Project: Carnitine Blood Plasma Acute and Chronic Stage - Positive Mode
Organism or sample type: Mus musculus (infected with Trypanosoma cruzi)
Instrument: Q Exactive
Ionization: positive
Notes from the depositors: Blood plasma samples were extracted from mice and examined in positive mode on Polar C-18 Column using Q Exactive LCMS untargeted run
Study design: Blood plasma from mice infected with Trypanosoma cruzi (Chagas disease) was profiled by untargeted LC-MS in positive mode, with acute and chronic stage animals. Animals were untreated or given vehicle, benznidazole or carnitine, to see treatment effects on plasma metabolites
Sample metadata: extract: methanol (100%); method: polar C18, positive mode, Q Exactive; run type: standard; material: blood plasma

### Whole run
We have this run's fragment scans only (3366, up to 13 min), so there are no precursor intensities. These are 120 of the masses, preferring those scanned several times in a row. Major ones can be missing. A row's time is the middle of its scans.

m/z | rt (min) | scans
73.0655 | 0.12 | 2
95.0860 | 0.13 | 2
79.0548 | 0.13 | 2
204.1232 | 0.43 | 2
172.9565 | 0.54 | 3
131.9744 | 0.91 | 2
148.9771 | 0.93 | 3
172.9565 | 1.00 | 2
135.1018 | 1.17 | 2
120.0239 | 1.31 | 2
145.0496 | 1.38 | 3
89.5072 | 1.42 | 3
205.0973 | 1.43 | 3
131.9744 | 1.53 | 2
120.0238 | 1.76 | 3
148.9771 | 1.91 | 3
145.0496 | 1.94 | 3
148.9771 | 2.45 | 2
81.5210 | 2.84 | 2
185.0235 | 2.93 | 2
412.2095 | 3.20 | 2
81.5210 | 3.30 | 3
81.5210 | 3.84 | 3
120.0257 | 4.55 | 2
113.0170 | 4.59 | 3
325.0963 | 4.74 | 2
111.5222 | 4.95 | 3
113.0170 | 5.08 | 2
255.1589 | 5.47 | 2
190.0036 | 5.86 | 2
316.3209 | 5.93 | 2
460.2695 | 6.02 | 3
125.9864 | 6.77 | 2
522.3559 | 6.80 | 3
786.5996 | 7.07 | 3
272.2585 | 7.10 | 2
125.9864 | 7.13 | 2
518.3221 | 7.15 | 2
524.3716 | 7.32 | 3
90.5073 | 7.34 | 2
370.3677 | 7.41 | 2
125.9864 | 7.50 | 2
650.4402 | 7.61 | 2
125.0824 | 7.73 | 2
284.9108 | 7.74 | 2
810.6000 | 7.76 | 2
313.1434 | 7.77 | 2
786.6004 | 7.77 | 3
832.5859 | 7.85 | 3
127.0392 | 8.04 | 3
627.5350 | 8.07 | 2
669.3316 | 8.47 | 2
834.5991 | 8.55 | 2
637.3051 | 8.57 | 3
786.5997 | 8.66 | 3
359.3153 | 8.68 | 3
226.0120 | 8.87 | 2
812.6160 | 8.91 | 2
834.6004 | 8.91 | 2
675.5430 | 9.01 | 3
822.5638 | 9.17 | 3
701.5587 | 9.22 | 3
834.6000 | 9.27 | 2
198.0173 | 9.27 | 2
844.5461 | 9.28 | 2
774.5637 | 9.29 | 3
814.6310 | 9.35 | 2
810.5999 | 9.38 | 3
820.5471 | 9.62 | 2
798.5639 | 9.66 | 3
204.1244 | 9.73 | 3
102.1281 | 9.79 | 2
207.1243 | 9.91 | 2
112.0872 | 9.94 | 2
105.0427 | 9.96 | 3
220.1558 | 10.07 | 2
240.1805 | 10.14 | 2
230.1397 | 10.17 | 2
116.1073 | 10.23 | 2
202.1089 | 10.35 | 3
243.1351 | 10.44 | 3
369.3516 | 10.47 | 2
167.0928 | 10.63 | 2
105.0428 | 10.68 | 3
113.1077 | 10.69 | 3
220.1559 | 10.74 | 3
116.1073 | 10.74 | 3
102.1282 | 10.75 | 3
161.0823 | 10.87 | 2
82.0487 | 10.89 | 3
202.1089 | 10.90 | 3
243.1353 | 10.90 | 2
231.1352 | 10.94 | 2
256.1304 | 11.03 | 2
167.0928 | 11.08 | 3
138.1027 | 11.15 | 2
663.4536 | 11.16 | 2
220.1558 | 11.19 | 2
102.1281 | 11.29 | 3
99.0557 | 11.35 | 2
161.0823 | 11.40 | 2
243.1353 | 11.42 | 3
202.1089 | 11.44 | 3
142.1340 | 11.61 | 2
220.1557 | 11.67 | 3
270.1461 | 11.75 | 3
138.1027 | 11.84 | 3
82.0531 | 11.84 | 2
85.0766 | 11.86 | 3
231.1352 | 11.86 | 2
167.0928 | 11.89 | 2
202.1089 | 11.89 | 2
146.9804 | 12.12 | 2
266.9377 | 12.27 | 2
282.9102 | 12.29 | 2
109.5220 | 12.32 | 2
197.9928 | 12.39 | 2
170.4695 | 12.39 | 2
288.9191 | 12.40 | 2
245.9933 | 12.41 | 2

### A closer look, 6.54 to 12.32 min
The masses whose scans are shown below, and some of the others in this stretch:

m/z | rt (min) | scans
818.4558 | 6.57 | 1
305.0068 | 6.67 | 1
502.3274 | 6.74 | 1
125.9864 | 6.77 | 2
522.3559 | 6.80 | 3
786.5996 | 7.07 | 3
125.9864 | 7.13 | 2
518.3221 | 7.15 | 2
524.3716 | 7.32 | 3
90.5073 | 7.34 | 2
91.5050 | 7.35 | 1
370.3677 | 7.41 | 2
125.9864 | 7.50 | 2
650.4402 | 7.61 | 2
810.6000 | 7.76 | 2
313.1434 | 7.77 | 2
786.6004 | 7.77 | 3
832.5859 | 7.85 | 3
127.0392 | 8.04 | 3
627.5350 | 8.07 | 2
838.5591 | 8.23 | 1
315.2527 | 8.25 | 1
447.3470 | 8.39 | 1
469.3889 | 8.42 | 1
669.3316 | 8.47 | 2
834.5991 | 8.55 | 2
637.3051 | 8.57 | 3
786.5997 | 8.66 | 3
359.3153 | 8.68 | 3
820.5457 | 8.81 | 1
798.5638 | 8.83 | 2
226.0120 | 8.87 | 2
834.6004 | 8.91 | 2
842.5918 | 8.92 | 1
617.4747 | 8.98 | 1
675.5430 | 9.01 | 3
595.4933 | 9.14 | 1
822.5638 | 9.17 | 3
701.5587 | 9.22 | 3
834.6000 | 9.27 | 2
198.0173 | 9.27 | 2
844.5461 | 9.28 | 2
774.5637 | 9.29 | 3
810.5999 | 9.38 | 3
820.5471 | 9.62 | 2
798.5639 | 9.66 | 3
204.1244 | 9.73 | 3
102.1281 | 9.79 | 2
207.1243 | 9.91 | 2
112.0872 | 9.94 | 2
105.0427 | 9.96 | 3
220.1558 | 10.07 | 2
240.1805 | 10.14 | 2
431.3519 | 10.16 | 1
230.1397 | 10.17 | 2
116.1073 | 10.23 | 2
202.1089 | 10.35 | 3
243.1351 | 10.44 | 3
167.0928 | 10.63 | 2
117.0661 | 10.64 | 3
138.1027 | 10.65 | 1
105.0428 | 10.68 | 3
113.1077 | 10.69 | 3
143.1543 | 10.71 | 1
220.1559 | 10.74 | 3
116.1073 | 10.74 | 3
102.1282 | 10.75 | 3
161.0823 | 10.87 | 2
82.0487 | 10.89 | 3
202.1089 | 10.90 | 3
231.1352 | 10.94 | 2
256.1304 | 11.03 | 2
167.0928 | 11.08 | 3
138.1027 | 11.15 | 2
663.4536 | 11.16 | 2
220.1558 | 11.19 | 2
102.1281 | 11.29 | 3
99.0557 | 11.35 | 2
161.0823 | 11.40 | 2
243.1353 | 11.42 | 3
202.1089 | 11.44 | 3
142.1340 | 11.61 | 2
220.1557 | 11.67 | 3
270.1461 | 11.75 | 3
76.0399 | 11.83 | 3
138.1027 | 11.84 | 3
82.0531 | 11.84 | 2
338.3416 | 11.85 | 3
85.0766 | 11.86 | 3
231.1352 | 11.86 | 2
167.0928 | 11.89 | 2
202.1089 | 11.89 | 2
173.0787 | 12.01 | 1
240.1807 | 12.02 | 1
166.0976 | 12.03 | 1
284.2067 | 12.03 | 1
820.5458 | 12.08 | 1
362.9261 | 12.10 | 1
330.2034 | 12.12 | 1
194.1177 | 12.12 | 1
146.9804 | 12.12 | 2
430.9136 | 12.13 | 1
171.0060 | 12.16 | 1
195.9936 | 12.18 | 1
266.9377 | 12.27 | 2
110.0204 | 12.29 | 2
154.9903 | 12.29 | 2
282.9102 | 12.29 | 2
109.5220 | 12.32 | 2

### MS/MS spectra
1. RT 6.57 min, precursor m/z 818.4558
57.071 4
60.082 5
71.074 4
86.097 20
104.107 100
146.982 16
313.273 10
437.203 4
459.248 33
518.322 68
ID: Low-mass fragments fit 104.107 C5H14NO+, 86.097 C5H12N+, 60.082 C3H10N+. Commonly read as 104.107 (choline), though other structures fit.

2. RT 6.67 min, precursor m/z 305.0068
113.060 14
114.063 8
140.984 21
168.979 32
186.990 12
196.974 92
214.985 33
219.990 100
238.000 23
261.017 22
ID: Losses from the precursor: CO2 to 261.017. Low-mass fragments fit 113.060 C6H9O2+.

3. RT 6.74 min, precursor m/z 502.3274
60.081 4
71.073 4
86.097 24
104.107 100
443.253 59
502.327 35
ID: Ion C24H50NNaO6P+, likely [M+Na]+ of C24H50NO6P; structure open. Likely class: Glycerophospholipids.
Peaks:
  502.327: C24H50NNaO6P+ precursor
  443.253: C21H41NaO6P+
  104.107: C5H14NO+
  86.097: C5H12N+
  60.081: C3H10N+

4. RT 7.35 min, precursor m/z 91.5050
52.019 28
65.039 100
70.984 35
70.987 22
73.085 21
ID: Not annotated.

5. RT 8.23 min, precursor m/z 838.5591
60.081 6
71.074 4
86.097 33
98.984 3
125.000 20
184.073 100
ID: Low-mass fragments fit 86.097 C5H12N+, 60.081 C3H10N+.

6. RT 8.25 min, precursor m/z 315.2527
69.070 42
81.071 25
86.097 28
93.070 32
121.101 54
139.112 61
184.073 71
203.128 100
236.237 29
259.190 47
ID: Losses from the precursor: C4H8 to 259.190. Low-mass fragments fit 93.070 C7H9+, 86.097 C5H12N+, 81.071 C6H9+, 69.070 C5H9+.

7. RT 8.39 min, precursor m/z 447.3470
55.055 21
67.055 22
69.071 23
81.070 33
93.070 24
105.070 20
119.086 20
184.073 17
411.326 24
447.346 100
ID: Losses from the precursor: 2 H2O to 411.326. Low-mass fragments fit 119.086 C9H11+, 105.070 C8H9+, 93.070 C7H9+, 81.070 C6H9+, 69.071 C5H9+, 67.055 C5H7+, 55.055 C4H7+.

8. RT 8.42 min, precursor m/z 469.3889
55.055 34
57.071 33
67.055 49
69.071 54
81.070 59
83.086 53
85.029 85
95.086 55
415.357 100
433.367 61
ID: Losses from the precursor: 3 H2O to 415.357. Low-mass fragments fit 95.086 C7H11+, 85.029 C4H5O2+, 83.086 C6H11+, 81.070 C6H9+, 69.071 C5H9+, 67.055 C5H7+, 57.071 C4H9+, 55.055 C4H7+.

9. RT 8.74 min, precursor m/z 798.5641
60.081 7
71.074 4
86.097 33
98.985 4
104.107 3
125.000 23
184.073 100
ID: Lipid PC 36:4;O (C44H80NO9P, [M+H]+); chains and positions are not fixed.
Peaks:
  184.073: C5H15NO4P+
  125.000: C2H6O4P+
  86.097: C5H12N+
  60.081: C3H10N+

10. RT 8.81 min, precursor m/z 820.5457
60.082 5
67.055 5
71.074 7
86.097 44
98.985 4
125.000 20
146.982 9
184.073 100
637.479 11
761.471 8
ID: Comes out with scan 9, and the two masses fit one molecule, C44H80NO9P, as [M+H]+ there and [M+Na]+ here. Going by this scan only: Low-mass fragments fit 86.097 C5H12N+, 60.082 C3H10N+.

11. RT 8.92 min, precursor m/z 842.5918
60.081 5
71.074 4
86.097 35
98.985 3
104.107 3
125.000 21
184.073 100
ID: Tentatively the lipid PC 38:4;O2 (C46H84NO10P, [M+H]+).
Peaks:
  184.073: C5H15NO4P+
  125.000: C2H6O4P+
  86.097: C5H12N+
  60.081: C3H10N+

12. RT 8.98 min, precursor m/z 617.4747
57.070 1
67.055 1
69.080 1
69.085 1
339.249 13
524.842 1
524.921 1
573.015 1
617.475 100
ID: Low-mass fragments fit 67.055 C5H7+, 57.070 C4H9+.

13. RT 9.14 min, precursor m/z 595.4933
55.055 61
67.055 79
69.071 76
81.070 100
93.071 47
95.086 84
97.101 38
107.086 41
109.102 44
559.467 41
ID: Ion C36H67O6+, likely [M+H]+ of C36H66O6; structure open.
Peaks:
  109.102: C8H13+
  107.086: C8H11+
  97.101: C7H13+
  95.086: C7H11+
  93.071: C7H9+
  81.070: C6H9+
  69.071: C5H9+
  67.055: C5H7+
  55.055: C4H7+

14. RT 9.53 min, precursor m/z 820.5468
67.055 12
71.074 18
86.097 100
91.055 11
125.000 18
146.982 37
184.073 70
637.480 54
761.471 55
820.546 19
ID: Ion C44H80NNaO9P+, likely [M+Na]+ of C44H80NO9P; structure open.
Peaks:
  820.546: C44H80NNaO9P+ precursor
  146.982: C2H5NaO4P+
  91.055: C7H7+
  86.097: C5H12N+
  67.055: C5H7+

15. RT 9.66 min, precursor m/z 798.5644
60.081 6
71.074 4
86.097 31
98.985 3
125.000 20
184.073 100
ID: Appears at about the same time as scan 14, and the two masses fit one molecule, C44H80NO9P, as [M+Na]+ there and [M+H]+ here. Lipid PC 36:4;O (C44H80NO9P, [M+H]+); chains and positions are not fixed.
Peaks:
  184.073: C5H15NO4P+
  125.000: C2H6O4P+
  86.097: C5H12N+
  60.081: C3H10N+

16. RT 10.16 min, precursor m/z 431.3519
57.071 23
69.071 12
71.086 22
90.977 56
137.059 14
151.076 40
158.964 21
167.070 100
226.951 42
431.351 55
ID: Best ion formula, uncertain: C28H47O3+.
Peaks:
  431.351: C28H47O3+ precursor
  167.070: C9H11O3+
  151.076: C9H11O2+
  71.086: C5H11+
  69.071: C5H9+
  57.071: C4H9+
Ranked candidates for C28H46O3 [M+H]+:
  CC(=CCC1=C(O)C(C)=C(C)C(=O)C1=O)CCCC(C)CCCC(C)CCCC(C)C, p=28%
  CC1=C(C)C2=C(CCC(C)(CCCC(C)CCCC(C)CCCC(C)C)O2)C(=O)C1=O, p=16%
  COC1=C(CC=C(C)CCCC(C)CCCC(C)CCCC(C)C)C(=O)C(C)=CC1=O, p=4%
  other, p=52%

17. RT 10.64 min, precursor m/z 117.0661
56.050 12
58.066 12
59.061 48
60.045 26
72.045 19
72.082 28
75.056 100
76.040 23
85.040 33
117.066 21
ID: Ion C4H9N2O2+, likely [M+H]+ of C4H8N2O2; structure open.
Peaks:
  117.066: C4H9N2O2+ precursor
  85.040: C3H5N2O+
  76.040: C2H6NO2+
  75.056: C2H7N2O+
  72.045: C3H6NO+
  60.045: C2H6NO+
  59.061: C2H7N2+
  58.066: C3H8N+
  56.050: C3H6N+
Ranked candidates for C4H8N2O2 [M+H]+:
  CC(=O)NNC(C)=O, p=13%
  N-Acetylglycinamide, CC(=O)NCC(N)=O, p=4%
  other, p=83%

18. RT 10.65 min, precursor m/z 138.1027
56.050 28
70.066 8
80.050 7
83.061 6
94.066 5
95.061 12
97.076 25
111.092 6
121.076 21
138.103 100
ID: Ion formula C7H12N3+; adduct and structure open.
Peaks:
  138.103: C7H12N3+ precursor
  121.076: C7H9N2+
  111.092: C6H11N2+
  97.076: C5H9N2+
  95.061: C5H7N2+
  94.066: C6H8N+
  83.061: C4H7N2+
  80.050: C5H6N+
  70.066: C4H8N+
  56.050: C3H6N+

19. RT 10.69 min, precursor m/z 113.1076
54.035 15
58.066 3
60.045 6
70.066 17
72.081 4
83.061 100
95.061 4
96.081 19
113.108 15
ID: Ion C6H13N2+, likely [M+H]+ of C6H12N2; structure open.
Peaks:
  113.108: C6H13N2+ precursor
  96.081: C6H10N+
  83.061: C4H7N2+
  70.066: C4H8N+
  54.035: C3H4N+

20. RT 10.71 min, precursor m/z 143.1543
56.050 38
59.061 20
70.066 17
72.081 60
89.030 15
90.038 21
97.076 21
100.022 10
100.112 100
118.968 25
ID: Ion formula C8H19N2+; adduct and structure open.
Peaks:
  100.112: C6H14N+
  72.081: C4H10N+
  70.066: C4H8N+
  59.061: C2H7N2+
  56.050: C3H6N+

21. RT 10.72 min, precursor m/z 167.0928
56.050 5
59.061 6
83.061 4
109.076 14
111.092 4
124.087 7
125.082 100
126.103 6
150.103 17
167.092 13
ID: Ion C7H11N4O+, likely [M+H]+ of C7H10N4O; structure open.
Peaks:
  167.092: C7H11N4O+ precursor
  125.082: C5H9N4+
  124.087: C6H10N3+
  111.092: C6H11N2+
  109.076: C6H9N2+
  59.061: C2H7N2+
  56.050: C3H6N+
Ranked candidates for C7H10N4O [M+H]+:
  CC(=O)Nc1nc(C)nc(C)n1 (in silico), p=9%
  CC(=O)Nc1nnc(C)c(C)n1 (in silico), p=5%
  N-(4-amino-2-methylpyrimidin-5-yl)acetamide, CC(=O)Nc1cnc(C)nc1N, p=4%
  other, p=82%

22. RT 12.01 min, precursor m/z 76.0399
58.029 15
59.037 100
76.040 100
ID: Best ion formula, uncertain: C2H6NO2+.
Peaks:
  76.040: C2H6NO2+ precursor
  58.029: C2H4NO+
Ranked candidates for C2H5NO2 [M+H]+:
  N,N-dihydroxyethenamine, C=CN(O)O, p=11%
  Glycine, NCC(=O)O, p=8%
  Nitroethane, CC[N+](=O)[O-], p=6%
  2-hydroxyacetamide, NC(=O)CO, p=5%
  Acetohydroxamic acid, CC(=O)NO, p=4%
  other, p=66%

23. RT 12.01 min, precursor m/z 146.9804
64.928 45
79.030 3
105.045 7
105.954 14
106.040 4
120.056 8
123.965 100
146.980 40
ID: Reads as magnesium adduct ion (MgC2H4N2O2Cl+).

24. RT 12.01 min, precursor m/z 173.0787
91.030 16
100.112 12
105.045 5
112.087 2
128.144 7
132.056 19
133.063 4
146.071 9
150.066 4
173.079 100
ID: Low-mass fragments fit 112.087 C5H10N3+, 105.045 C6H5N2+, 91.030 C5H3N2+.

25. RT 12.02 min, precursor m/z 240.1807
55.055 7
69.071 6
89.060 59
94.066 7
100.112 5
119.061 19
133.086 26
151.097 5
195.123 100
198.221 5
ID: Tentatively 3,6,9,12-Tetraoxatetradecan-1-ol, CCOCCOCCOCCOCCO or a related isomer (C10H22O5, [M+NH4]+). Likely class: Organooxygen compounds.
Peaks:
  195.123: C8H19O5+
  151.097: C6H15O4+
  89.060: C4H9O2+
  69.071: C5H9+
  55.055: C4H7+
Ranked candidates for C10H22O5 [M+NH4]+:
  3,6,9,12-Tetraoxatetradecan-1-ol, CCOCCOCCOCCOCCO, p=35%
  other, p=65%

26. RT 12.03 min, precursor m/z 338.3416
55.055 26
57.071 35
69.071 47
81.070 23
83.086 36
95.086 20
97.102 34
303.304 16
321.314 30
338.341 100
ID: Ion C22H44NO+, likely [M+H]+ of C22H43NO; structure open. Likely class: Fatty Acyls.
Peaks:
  338.341: C22H44NO+ precursor
  303.304: C22H39+
  97.102: C7H13+
  95.086: C7H11+
  83.086: C6H11+
  81.070: C6H9+
  69.071: C5H9+
  57.071: C4H9+
  55.055: C4H7+

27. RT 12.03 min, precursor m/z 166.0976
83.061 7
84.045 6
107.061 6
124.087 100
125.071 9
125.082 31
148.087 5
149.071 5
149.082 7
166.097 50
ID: Ion C8H12N3O+, likely [M+H]+ of C8H11N3O; structure open.
Peaks:
  166.097: C8H12N3O+ precursor
  149.071: C8H9N2O+
  148.087: C8H10N3+
  125.071: C6H9N2O+
  124.087: C6H10N3+
  107.061: C6H7N2+
  84.045: C4H6NO+
  83.061: C4H7N2+
Ranked candidates for C8H11N3O [M+H]+:
  N-(2,5-dimethylpyrimidin-4-yl)acetamide, CC(=O)Nc1nc(C)ncc1C (in silico), p=9%
  CC(=O)Nc1cnc(C)nc1C (in silico), p=4%
  CC(=O)Nc1nc(C)cnc1C (in silico), p=4%
  other, p=83%

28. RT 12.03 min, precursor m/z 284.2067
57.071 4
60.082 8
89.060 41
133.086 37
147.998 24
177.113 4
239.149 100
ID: Ion C12H30NO6+, likely [M+NH4]+ of C12H26O6; structure open. Likely class: Organooxygen compounds.
Peaks:
  239.149: C10H23O6+
  133.086: C6H13O3+
  89.060: C4H9O2+
Ranked candidates for C12H26O6 [M+NH4]+:
  3,6,9,12,15-Pentaoxaheptadecan-1-ol, CCOCCOCCOCCOCCOCCO, p=32%
  other, p=68%

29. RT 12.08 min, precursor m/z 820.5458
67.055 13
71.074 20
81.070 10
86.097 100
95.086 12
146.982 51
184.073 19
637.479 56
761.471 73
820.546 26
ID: Ion C44H80NNaO9P+, likely [M+Na]+ of C44H80NO9P; structure open.
Peaks:
  820.546: C44H80NNaO9P+ precursor
  146.982: C2H5NaO4P+
  95.086: C7H11+
  86.097: C5H12N+
  81.070: C6H9+
  67.055: C5H7+

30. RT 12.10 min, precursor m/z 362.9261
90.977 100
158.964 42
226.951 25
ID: Likely salt cluster ion.

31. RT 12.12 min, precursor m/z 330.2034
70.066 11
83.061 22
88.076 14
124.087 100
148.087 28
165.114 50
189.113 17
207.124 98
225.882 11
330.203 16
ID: Low-mass fragments fit 124.087 C6H10N3+, 88.076 C4H10NO+, 83.061 C4H7N2+, 70.066 C4H8N+. Tentative formulas, best first: C16H24N7O+ 0.49.

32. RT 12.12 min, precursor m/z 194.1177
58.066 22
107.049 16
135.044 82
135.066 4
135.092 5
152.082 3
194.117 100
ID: Tentatively (4-carboxyphenyl)methyl-trimethylazanium, C[N+](C)(C)Cc1ccc(C(=O)O)cc1 or a related isomer (C11H16NO2, [M]+).
Peaks:
  194.117: C11H16NO2+ precursor
  135.044: C8H7O2+
  107.049: C7H7O+
  58.066: C3H8N+
Ranked candidates for C11H16NO2 [M]+:
  (4-carboxyphenyl)methyl-trimethylazanium, C[N+](C)(C)Cc1ccc(C(=O)O)cc1, p=34%
  (3-carboxyphenyl)methyl-trimethylazanium, C[N+](C)(C)Cc1cccc(C(=O)O)c1, p=6%
  other, p=60%

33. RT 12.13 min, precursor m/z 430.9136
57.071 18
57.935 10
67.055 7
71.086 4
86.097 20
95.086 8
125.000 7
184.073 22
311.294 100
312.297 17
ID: Likely salt cluster ion. This scan alone may not settle the call.

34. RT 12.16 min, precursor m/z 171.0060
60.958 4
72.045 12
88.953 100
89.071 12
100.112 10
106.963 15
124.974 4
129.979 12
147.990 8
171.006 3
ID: Not annotated.

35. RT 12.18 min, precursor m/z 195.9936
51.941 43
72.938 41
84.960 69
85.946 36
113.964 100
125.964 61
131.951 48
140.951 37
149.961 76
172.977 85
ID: Likely inorganic or metal-containing ion.

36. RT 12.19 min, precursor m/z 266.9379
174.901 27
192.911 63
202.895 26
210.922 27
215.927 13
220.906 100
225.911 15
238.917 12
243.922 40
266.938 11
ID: Likely inorganic or metal-containing ion.

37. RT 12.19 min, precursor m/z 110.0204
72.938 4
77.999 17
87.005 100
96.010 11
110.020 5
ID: Likely inorganic or metal-containing ion. This scan alone may not settle the call.

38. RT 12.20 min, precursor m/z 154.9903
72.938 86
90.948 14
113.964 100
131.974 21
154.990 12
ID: Likely inorganic or metal-containing ion.

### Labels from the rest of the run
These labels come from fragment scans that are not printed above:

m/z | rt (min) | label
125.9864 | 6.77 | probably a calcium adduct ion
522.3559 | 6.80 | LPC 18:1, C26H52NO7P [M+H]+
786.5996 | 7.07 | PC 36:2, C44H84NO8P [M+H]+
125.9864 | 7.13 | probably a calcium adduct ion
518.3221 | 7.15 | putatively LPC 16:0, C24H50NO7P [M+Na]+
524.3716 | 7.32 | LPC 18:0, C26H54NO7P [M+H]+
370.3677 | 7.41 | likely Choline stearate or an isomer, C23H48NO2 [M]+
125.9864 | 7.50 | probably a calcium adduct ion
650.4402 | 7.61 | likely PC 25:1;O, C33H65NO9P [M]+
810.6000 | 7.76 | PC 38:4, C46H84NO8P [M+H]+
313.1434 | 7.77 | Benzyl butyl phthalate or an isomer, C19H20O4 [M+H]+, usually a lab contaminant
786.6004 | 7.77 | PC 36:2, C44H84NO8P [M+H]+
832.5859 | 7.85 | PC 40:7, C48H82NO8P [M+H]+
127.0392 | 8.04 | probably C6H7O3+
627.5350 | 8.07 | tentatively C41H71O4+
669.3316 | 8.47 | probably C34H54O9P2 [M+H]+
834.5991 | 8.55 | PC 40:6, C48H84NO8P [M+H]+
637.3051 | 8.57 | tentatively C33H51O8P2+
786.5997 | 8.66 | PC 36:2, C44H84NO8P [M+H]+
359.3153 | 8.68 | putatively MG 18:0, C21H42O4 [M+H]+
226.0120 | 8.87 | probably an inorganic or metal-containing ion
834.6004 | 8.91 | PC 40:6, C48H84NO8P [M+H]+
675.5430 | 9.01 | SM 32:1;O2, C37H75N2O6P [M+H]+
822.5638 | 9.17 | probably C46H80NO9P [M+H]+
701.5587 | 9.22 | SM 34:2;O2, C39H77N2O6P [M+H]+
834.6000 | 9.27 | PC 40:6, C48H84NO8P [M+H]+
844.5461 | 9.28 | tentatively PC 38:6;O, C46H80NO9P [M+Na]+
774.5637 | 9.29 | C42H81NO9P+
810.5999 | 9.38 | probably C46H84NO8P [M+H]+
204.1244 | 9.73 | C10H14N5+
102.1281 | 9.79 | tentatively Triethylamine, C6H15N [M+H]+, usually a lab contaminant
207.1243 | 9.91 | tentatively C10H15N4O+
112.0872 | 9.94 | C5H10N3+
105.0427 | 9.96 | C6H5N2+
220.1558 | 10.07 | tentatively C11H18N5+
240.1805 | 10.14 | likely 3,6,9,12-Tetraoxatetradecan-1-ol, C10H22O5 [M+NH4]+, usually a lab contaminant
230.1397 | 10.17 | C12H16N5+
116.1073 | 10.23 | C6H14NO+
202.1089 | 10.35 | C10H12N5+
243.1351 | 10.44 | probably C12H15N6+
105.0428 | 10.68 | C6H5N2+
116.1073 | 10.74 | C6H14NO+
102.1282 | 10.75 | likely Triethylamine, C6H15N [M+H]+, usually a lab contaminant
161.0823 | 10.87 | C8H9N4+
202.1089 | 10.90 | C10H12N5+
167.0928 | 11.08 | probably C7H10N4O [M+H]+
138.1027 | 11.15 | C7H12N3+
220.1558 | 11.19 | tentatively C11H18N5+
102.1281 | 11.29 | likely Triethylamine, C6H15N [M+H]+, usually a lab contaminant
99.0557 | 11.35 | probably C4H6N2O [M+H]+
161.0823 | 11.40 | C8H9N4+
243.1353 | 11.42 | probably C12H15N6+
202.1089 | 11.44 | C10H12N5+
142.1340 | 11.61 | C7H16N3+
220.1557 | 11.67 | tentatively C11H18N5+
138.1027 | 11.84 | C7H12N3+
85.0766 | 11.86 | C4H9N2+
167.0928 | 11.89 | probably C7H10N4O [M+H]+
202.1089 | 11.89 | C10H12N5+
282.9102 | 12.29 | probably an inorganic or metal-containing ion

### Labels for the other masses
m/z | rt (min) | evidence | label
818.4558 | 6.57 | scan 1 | no label
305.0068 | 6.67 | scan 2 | no label
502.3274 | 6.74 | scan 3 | probably C24H50NO6P [M+Na]+
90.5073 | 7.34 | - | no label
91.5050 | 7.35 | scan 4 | no label
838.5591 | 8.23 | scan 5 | no label
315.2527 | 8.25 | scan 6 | no label
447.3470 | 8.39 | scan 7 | no label
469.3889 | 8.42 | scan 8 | no label
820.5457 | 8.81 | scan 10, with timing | probably [M+Na]+ of the molecule that gives 798.5638 (PC 36:4;O)
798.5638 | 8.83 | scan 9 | PC 36:4;O, C44H80NO9P [M+H]+
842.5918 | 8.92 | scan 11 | tentatively PC 38:4;O2, C46H84NO10P [M+H]+
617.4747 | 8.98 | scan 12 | no label
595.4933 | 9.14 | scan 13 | probably C36H66O6 [M+H]+
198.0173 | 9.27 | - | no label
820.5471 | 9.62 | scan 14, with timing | probably [M+Na]+ of the molecule that gives 798.5639 (PC 36:4;O)
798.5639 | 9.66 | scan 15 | PC 36:4;O, C44H80NO9P [M+H]+
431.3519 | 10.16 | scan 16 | tentatively C28H47O3+
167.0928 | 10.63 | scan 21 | probably C7H10N4O [M+H]+
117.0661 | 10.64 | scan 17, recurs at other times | probably C4H8N2O2 [M+H]+ (perhaps background, or a peak's tail)
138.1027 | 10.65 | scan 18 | C7H12N3+
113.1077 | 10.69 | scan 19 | probably C6H12N2 [M+H]+
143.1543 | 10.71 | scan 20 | C8H19N2+
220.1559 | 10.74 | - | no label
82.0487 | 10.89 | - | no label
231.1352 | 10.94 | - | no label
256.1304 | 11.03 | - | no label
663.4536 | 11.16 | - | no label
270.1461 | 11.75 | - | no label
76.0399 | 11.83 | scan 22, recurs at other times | tentatively C2H6NO2+ (perhaps background, or a peak's tail)
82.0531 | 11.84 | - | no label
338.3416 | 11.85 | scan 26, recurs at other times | probably C22H43NO [M+H]+ (perhaps background, or a peak's tail)
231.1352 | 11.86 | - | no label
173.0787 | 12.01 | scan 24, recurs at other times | no label (perhaps background, or a peak's tail)
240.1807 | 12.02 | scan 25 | tentatively 3,6,9,12-Tetraoxatetradecan-1-ol or an isomer, C10H22O5 [M+NH4]+, usually a lab contaminant
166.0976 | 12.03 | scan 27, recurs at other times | probably C8H11N3O [M+H]+ (perhaps background, or a peak's tail)
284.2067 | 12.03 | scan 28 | probably C12H26O6 [M+NH4]+
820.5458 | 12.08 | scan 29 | probably C44H80NO9P [M+Na]+
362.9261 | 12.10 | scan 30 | probably a salt cluster ion
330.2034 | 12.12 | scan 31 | no label
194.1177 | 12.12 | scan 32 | tentatively (4-carboxyphenyl)methyl-trimethylazanium or an isomer, C11H16NO2 [M]+, usually a lab contaminant
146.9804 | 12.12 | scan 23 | probably a magnesium adduct ion
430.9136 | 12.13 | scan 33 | probably a salt cluster ion
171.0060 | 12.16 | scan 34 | no label
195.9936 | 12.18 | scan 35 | probably an inorganic or metal-containing ion
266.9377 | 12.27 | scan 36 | probably an inorganic or metal-containing ion
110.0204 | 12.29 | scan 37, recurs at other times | probably an inorganic or metal-containing ion (perhaps background, or a peak's tail)
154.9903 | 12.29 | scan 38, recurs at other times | probably an inorganic or metal-containing ion (perhaps background, or a peak's tail)
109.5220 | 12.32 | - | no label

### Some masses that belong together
- At 8.83 min, 2 masses probably come from one molecule, PC 36:4;O (C44H80NO9P): 798.5638 [M+H]+ and 820.5457 [M+Na]+.
- At 9.66 min, 2 masses probably come from one molecule, PC 36:4;O (C44H80NO9P): 798.5639 [M+H]+ and 820.5471 [M+Na]+.